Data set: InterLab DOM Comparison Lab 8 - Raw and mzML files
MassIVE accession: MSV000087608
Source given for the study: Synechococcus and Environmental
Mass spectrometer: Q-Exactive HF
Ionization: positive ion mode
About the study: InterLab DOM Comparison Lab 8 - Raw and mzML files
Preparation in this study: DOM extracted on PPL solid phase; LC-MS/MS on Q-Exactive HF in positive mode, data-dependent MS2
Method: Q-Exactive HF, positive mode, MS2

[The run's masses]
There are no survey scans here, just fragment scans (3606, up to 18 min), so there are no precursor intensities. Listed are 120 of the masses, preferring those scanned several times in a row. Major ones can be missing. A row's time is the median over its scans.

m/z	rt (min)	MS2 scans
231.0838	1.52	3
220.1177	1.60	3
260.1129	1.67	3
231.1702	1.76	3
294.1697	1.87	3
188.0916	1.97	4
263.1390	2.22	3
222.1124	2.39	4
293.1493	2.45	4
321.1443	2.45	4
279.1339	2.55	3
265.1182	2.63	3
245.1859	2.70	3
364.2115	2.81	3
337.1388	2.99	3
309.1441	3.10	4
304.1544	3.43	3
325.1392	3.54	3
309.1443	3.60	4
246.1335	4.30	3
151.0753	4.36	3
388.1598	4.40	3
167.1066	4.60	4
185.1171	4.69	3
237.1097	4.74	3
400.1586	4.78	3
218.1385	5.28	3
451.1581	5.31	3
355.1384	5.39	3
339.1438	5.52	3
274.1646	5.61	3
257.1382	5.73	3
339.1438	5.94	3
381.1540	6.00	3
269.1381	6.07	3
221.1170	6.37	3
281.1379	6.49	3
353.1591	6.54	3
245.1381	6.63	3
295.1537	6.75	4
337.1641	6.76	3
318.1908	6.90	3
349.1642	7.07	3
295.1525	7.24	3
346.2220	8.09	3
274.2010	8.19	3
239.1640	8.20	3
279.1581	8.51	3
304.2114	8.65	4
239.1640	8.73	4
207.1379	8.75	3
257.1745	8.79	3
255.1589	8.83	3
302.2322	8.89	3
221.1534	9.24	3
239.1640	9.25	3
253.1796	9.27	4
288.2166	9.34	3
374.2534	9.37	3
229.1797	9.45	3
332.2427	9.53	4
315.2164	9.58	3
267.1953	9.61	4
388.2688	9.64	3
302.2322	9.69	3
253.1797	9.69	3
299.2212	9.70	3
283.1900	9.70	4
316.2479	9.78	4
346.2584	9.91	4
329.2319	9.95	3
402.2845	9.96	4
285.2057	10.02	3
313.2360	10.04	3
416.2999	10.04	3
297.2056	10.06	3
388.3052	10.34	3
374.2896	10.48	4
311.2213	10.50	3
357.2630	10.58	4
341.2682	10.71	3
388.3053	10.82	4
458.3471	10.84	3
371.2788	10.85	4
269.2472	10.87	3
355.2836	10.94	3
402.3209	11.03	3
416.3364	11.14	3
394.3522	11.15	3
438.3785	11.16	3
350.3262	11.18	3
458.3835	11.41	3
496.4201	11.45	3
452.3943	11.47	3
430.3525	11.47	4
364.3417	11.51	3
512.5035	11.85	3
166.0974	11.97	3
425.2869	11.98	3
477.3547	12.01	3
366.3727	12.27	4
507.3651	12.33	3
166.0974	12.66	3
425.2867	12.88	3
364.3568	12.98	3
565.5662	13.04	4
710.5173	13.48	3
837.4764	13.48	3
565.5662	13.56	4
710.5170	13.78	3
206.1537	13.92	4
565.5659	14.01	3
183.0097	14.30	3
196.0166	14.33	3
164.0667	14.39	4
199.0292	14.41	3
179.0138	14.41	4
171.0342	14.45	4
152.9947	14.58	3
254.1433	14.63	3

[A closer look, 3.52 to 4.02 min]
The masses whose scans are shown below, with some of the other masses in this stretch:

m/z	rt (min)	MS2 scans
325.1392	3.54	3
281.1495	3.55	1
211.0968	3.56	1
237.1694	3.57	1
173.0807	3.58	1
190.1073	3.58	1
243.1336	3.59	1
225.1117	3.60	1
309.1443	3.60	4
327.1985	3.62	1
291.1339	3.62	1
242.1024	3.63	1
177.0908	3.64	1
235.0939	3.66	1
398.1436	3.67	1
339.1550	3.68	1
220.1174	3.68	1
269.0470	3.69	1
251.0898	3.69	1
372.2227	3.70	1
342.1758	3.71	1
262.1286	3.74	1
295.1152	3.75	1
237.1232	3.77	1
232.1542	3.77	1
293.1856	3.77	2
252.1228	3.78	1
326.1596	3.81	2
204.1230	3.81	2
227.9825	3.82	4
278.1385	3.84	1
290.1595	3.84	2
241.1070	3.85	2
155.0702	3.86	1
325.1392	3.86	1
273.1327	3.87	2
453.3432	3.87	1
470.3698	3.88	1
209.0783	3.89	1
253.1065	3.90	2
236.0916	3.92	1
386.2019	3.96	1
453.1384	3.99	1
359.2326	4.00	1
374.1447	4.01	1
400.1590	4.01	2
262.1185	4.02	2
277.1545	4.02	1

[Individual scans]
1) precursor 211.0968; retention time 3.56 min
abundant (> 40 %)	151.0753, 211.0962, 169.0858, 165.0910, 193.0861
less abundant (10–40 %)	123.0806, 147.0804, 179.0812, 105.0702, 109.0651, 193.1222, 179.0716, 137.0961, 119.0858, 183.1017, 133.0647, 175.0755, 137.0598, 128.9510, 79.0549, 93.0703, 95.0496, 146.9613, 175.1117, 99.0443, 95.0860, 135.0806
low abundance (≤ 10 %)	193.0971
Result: C11H15O4+; most likely C11H14O4 as [M+H]+. No structure assigned. Estimated probability 0.79.
Peaks: 79.0549 = C6H7+; 93.0703 = C7H9+; 95.0496 = C6H7O+; 95.0860 = C7H11+; 99.0443 = C5H7O2+; 105.0702 = C8H9+; 109.0651 = C7H9O+; 119.0858 = C9H11+; 123.0806 = C8H11O+; 133.0647 = C9H9O+; 135.0806 = C9H11O+; 137.0598 = C8H9O2+; 137.0961 = C9H13O+; 147.0804 = C10H11O+; 151.0753 = C9H11O2+; 165.0910 = C10H13O2+; 169.0858 = C9H13O3+; 175.0755 = C11H11O2+; 179.0716 = C10H11O3+; 183.1017 = C10H15O3+; 193.0861 = C11H13O3+; 211.0962 = precursor

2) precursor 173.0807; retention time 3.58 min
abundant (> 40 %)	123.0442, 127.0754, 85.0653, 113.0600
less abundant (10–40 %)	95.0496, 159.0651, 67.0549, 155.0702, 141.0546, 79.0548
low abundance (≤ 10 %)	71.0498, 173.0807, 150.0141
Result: The ion is C8H13O4+. Estimated probability 1.00.
Peaks: 67.0549 = C5H7+; 71.0498 = C4H7O+; 79.0548 = C6H7+; 85.0653 = C5H9O+; 95.0496 = C6H7O+; 113.0600 = C6H9O2+; 123.0442 = C7H7O2+; 127.0754 = C7H11O2+; 141.0546 = C7H9O3+; 155.0702 = C8H11O3+; 159.0651 = C7H11O4+; 173.0807 = precursor

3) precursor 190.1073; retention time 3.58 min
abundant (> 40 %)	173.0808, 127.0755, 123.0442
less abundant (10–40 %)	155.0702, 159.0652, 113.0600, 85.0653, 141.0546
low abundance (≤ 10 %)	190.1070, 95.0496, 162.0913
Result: C8H16NO4+; most likely C8H12O4 as [M+NH4]+. No structure assigned. Estimated probability 0.97.
Possible structures for C8H12O4 [M+NH4]+ (probability): methyl 5,5-dimethyl-2-oxooxolane-3-carboxylate, COC(=O)C1CC(C)(C)OC1=O: 13%; methyl (2R,3R)-2,3-dimethyl-5-oxooxolane-2-carboxylate, COC(=O)C1(C)OC(=O)CC1C: 3%; not listed: 84%
Peaks: 85.0653 = C5H9O+; 95.0496 = C6H7O+; 113.0600 = C6H9O2+; 123.0442 = C7H7O2+; 127.0755 = C7H11O2+; 141.0546 = C7H9O3+; 155.0702 = C8H11O3+; 159.0652 = C7H11O4+; 173.0808 = C8H13O4+; 190.1070 = precursor

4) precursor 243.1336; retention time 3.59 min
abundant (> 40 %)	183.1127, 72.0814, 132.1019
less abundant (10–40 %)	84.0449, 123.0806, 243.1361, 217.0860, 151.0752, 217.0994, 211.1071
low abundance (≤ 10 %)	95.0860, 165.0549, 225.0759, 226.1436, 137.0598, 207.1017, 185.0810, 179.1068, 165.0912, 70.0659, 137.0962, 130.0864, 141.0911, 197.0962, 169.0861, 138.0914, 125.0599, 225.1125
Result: The ion is C11H19N2O4+. Estimated probability 1.00. Class: Carboxylic acids and derivatives.
Peaks: 70.0659 = C4H8N+; 72.0814 = C4H10N+; 84.0449 = C4H6NO+; 95.0860 = C7H11+; 123.0806 = C8H11O+; 125.0599 = C7H9O2+; 130.0864 = C6H12NO2+; 132.1019 = C6H14NO2+; 137.0598 = C8H9O2+; 137.0962 = C9H13O+; 138.0914 = C8H12NO+; 141.0911 = C8H13O2+; 151.0752 = C9H11O2+; 165.0549 = C9H9O3+; 165.0912 = C10H13O2+; 169.0861 = C9H13O3+; 183.1127 = C9H15N2O2+; 185.0810 = C9H13O4+; 243.1361 = precursor

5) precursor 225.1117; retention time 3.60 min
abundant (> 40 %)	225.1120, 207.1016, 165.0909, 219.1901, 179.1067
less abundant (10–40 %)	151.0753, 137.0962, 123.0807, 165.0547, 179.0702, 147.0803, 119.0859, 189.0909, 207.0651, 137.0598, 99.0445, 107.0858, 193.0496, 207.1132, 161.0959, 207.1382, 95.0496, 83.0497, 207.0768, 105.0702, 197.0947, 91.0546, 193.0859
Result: C12H17O4+; most likely C12H16O4 as [M+H]+. No structure assigned. Estimated probability 0.85.
Peaks: 83.0497 = C5H7O+; 91.0546 = C7H7+; 95.0496 = C6H7O+; 99.0445 = C5H7O2+; 105.0702 = C8H9+; 107.0858 = C8H11+; 119.0859 = C9H11+; 123.0807 = C8H11O+; 137.0598 = C8H9O2+; 137.0962 = C9H13O+; 147.0803 = C10H11O+; 151.0753 = C9H11O2+; 161.0959 = C11H13O+; 165.0547 = C9H9O3+; 165.0909 = C10H13O2+; 179.0702 = C10H11O3+; 179.1067 = C11H15O2+; 189.0909 = C12H13O2+; 193.0859 = C11H13O3+; 207.1016 = C12H15O3+; 225.1120 = precursor

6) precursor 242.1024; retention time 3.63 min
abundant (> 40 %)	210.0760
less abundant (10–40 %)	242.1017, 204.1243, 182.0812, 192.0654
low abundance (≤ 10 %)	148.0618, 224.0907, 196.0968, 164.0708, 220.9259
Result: C11H16NO5+; most likely C11H15NO5 as [M+H]+. No structure assigned. Estimated probability 0.86.
Peaks: 164.0708 = C9H10NO2+; 182.0812 = C9H12NO3+; 192.0654 = C10H10NO3+; 196.0968 = C10H14NO3+; 210.0760 = C10H12NO4+; 242.1017 = precursor

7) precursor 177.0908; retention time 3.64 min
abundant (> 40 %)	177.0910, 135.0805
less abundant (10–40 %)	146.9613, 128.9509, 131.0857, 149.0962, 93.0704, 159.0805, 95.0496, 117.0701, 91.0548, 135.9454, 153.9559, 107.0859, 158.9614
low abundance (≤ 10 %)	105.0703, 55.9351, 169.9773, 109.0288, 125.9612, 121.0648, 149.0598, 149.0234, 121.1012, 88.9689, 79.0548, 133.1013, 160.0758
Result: The ion is C11H13O2+. Estimated probability 0.99.
Peaks: 79.0548 = C6H7+; 91.0548 = C7H7+; 93.0704 = C7H9+; 95.0496 = C6H7O+; 105.0703 = C8H9+; 107.0859 = C8H11+; 109.0288 = C6H5O2+; 117.0701 = C9H9+; 121.0648 = C8H9O+; 121.1012 = C9H13+; 131.0857 = C10H11+; 133.1013 = C10H13+; 135.0805 = C9H11O+; 149.0598 = C9H9O2+; 149.0962 = C10H13O+; 159.0805 = C11H11O+; 177.0910 = precursor

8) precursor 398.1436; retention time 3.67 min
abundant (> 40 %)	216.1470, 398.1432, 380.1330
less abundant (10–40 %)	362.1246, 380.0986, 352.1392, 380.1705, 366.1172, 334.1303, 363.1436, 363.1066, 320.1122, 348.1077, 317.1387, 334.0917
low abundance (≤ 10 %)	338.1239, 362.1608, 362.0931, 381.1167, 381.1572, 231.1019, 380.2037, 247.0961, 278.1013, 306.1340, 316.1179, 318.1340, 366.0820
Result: Best ion formula, uncertain: C18H24NO9+. A better scan would help confirm this.

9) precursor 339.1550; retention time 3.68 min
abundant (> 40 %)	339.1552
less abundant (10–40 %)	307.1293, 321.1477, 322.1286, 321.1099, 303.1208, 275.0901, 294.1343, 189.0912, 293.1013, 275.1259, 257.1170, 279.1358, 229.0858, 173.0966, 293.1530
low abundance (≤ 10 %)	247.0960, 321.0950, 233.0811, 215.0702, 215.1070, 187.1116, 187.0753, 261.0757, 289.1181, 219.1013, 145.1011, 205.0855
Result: Best ion formula, uncertain: C16H23N2O6+. Another ion of the same compound would help confirm this. Estimated probability 0.88.
Peaks: 145.1011 = C11H13+; 173.0966 = C12H13O+; 187.0753 = C12H11O2+; 187.1116 = C13H15O+; 189.0912 = C12H13O2+; 205.0855 = C12H13O3+; 215.0702 = C13H11O3+; 215.1070 = C14H15O2+; 219.1013 = C13H15O3+; 229.0858 = C14H13O3+; 233.0811 = C13H13O4+; 261.0757 = C14H13O5+; 289.1181 = C15H17N2O4+; 294.1343 = C15H20NO5+; 307.1293 = C15H19N2O5+; 322.1286 = C16H20NO6+; 339.1552 = precursor

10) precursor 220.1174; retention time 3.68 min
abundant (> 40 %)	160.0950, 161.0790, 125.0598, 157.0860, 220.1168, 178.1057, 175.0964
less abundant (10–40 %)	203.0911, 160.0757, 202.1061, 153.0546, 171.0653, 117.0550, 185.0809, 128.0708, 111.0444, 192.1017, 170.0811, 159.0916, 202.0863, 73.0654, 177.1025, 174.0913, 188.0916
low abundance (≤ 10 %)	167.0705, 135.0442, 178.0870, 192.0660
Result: Precursor loses NH3 to 203.0911, CH4O to 188.0916, H2O + NH3 to 185.0809, CH3NO to 175.0964. Low-mass fragments fit 157.0860 C8H13O3+, 128.0708 C6H10NO2+, 117.0550 C5H9O3+, 73.0654 C4H9O+.

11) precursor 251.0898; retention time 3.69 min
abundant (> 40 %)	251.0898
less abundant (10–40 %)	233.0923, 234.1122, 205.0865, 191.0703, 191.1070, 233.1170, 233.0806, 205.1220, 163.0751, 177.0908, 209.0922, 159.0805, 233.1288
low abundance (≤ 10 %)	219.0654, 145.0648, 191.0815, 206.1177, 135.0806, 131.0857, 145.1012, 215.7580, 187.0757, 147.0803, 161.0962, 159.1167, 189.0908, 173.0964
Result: Precursor loses H2O to 233.0806, C2H4O2 to 191.0703, C2H2O3 to 177.0908. Low-mass fragments fit 147.0803 C10H11O+, 145.1012 C11H13+, 145.0648 C10H9O+, 135.0806 C9H11O+, 131.0857 C10H11+.

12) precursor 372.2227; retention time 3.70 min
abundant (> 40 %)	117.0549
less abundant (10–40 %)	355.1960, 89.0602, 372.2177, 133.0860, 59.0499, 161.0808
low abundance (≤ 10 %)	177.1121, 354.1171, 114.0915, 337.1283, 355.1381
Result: The ion is C15H34NO9+. Estimated probability 0.99.
Peaks: 59.0499 = C3H7O+; 89.0602 = C4H9O2+; 117.0549 = C5H9O3+; 133.0860 = C6H13O3+; 161.0808 = C7H13O4+; 177.1121 = C8H17O4+; 355.1960 = C15H31O9+

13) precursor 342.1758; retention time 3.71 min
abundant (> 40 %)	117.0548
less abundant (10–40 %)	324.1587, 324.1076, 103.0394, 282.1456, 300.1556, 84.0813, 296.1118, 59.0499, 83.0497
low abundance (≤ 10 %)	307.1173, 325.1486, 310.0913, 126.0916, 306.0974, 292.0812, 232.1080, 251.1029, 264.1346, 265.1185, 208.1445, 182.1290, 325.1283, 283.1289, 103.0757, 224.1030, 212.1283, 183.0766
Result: Low-mass fragments fit 126.0916 C7H12NO+, 117.0548 C5H9O3+, 103.0757 C5H11O2+, 103.0394 C4H7O3+, 84.0813 C5H10N+, 83.0497 C5H7O+. Candidate ion formulas, none certain: C13H28NO9+, score 0.28.

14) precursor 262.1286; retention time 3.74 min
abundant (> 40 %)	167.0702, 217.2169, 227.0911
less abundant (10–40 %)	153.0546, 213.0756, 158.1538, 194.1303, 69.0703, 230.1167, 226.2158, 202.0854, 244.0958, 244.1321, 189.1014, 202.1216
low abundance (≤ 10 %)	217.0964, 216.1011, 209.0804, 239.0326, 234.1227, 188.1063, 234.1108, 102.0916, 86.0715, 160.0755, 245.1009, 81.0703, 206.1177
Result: C11H20NO6+; most likely C11H16O6 as [M+NH4]+. No structure assigned. Estimated probability 0.75.
Peaks: 69.0703 = C5H9+; 81.0703 = C6H9+; 153.0546 = C8H9O3+; 160.0755 = C10H10NO+; 167.0702 = C9H11O3+; 209.0804 = C11H13O4+; 213.0756 = C10H13O5+; 227.0911 = C11H15O5+

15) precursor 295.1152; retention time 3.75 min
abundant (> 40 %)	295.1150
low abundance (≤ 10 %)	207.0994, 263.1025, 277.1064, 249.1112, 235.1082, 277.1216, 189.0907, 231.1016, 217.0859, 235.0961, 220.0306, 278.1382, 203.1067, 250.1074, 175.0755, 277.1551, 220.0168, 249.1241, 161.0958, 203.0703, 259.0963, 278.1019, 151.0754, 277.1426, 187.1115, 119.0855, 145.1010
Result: Best ion formula, uncertain: C13H20NaO6+.

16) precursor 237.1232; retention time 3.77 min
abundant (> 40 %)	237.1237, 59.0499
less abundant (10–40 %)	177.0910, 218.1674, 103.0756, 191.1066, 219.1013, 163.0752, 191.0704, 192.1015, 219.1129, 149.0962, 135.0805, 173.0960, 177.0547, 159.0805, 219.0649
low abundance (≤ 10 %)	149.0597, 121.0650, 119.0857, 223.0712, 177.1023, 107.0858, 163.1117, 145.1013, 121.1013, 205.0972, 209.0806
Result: Best ion formula, uncertain: C12H17N2O3+. Estimated probability 0.85.
Possible structures for C12H16N2O3 [M+H]+ (probability): Hexobarbital, CN1C(=O)NC(=O)C(C)(C2=CCCCC2)C1=O: 31%; Cyclobarbital, CCC1(C2=CCCCC2)C(=O)NC(=O)NC1=O: 18%; not listed: 51%
Peaks: 59.0499 = C3H7O+; 103.0756 = C5H11O2+; 107.0858 = C8H11+; 119.0857 = C9H11+; 121.0650 = C8H9O+; 121.1013 = C9H13+; 135.0805 = C9H11O+; 145.1013 = C11H13+; 149.0597 = C9H9O2+; 149.0962 = C10H13O+; 159.0805 = C11H11O+; 163.0752 = C10H11O2+; 163.1117 = C11H15O+; 177.0547 = C10H9O3+; 177.0910 = C11H13O2+; 177.1023 = C10H13N2O+; 191.0704 = C11H11O3+; 192.1015 = C11H14NO2+; 205.0972 = C11H13N2O2+; 219.1129 = C12H15N2O2+; 237.1237 = precursor

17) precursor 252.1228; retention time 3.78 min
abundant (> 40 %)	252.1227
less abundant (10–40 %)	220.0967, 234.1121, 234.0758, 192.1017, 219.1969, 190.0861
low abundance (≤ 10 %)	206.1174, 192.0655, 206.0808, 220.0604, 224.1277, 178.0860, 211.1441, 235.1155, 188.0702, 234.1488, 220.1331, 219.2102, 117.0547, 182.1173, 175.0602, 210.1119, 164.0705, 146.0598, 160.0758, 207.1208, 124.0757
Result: C13H18NO4+; most likely C13H17NO4 as [M+H]+. No structure assigned. Estimated probability 0.87.
Peaks: 117.0547 = C5H9O3+; 124.0757 = C7H10NO+; 146.0598 = C9H8NO+; 160.0758 = C10H10NO+; 164.0705 = C9H10NO2+; 178.0860 = C10H12NO2+; 182.1173 = C10H16NO2+; 188.0702 = C11H10NO2+; 190.0861 = C11H12NO2+; 192.0655 = C10H10NO3+; 192.1017 = C11H14NO2+; 206.0808 = C11H12NO3+; 206.1174 = C12H16NO2+; 220.0967 = C12H14NO3+; 224.1277 = C12H18NO3+; 234.1121 = C13H16NO3+; 252.1227 = precursor

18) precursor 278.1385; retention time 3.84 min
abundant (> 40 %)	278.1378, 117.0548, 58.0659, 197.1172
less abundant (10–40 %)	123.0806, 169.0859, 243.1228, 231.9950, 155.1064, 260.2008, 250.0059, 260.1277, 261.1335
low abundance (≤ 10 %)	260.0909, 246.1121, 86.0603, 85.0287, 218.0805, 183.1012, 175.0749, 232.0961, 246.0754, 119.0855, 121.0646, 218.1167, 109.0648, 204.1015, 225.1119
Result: Best ion formula, uncertain: C15H20NO4+. Estimated probability 0.84.
Peaks: 58.0659 = C3H8N+; 85.0287 = C4H5O2+; 86.0603 = C4H8NO+; 109.0648 = C7H9O+; 117.0548 = C5H9O3+; 119.0855 = C9H11+; 121.0646 = C8H9O+; 123.0806 = C8H11O+; 155.1064 = C9H15O2+; 169.0859 = C9H13O3+; 175.0749 = C11H11O2+; 183.1012 = C10H15O3+; 197.1172 = C11H17O3+; 204.1015 = C12H14NO2+; 225.1119 = C12H17O4+; 246.1121 = C14H16NO3+; 260.1277 = C15H18NO3+; 278.1378 = precursor

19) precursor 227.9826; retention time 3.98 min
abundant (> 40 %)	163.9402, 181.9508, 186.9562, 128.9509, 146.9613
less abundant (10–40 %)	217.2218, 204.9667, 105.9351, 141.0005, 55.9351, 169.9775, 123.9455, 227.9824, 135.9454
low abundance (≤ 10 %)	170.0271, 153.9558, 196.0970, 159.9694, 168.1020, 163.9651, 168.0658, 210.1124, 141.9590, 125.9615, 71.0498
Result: Likely inorganic or metal-containing ion. Estimated probability 0.80.

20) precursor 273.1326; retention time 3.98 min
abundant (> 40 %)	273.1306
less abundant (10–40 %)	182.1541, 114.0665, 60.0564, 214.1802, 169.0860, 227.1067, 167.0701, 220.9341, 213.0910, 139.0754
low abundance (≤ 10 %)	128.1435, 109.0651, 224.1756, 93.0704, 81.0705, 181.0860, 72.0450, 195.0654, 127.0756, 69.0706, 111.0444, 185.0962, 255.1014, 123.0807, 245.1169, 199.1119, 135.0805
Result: Precursor loses C6H10O4 to 127.0756, C6H12O6 to 93.0704. Low-mass fragments fit 135.0805 C9H11O+, 127.0756 C7H11O2+, 123.0807 C8H11O+, 114.0665 C4H8N3O+, 111.0444 C6H7O2+, 109.0651 C7H9O+, 93.0704 C7H9+, 81.0705 C6H9+, 72.0450 C3H6NO+.

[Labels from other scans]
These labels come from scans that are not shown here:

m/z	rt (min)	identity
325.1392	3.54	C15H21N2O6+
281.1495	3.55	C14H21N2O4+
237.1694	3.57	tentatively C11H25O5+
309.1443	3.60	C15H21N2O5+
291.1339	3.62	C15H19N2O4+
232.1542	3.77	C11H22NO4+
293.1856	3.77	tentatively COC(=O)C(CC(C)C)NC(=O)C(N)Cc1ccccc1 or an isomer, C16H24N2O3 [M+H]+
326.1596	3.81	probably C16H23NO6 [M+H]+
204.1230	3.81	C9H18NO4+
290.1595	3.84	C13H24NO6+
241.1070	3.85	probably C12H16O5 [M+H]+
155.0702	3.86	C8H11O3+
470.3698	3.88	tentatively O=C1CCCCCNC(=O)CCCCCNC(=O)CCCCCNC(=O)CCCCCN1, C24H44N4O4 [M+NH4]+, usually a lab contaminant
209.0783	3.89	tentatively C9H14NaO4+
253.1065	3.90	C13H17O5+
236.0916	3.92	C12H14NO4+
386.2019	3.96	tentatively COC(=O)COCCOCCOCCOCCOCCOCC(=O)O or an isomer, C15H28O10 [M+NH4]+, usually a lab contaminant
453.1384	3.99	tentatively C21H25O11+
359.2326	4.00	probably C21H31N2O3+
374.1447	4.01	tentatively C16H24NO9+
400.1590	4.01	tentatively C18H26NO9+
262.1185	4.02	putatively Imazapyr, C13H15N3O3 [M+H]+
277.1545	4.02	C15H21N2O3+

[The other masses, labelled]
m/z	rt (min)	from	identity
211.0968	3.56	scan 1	probably C11H14O4 [M+H]+
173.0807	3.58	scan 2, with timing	probably [M+H]+ of the molecule that gives 190.1073 (C8H12O4)
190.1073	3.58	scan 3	probably C8H12O4 [M+NH4]+
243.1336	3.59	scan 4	C11H19N2O4+
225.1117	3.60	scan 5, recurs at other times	probably C12H16O4 [M+H]+ (perhaps background, or a peak's tail)
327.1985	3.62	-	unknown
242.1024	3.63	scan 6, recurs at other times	probably C11H15NO5 [M+H]+ (perhaps background, or a peak's tail)
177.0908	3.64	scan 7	C11H13O2+
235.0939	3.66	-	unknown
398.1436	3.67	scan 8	tentatively C18H24NO9+
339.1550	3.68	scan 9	tentatively C16H23N2O6+
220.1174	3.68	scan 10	unknown
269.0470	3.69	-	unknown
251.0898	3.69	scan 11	unknown
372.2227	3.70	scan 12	C15H34NO9+
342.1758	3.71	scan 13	unknown
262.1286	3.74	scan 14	probably C11H16O6 [M+NH4]+
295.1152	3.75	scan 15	tentatively C13H20NaO6+
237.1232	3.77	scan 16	tentatively C12H17N2O3+
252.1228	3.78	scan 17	probably C13H17NO4 [M+H]+
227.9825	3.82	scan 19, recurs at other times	probably an inorganic or metal-containing ion (perhaps background, or a peak's tail)
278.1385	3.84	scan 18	tentatively C15H20NO4+
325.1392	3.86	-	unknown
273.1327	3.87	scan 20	unknown
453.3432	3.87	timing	probably [M+H]+ of the molecule that gives 470.3698 (tentatively O=C1CCCCCNC(=O)CCCCCNC(=O)CCCCCNC(=O)CCCCCN1), usually a lab contaminant

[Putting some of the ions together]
- At 3.58 min, 2 masses probably come from one molecule, C8H12O4: 190.1073 [M+NH4]+ and 173.0807 [M+H]+.
- At 3.88 min, 2 masses probably come from one molecule, tentatively O=C1CCCCCNC(=O)CCCCCNC(=O)CCCCCNC(=O)CCCCCN1 (C24H44N4O4), usually a lab contaminant: 470.3698 [M+NH4]+ and 453.3432 [M+H]+.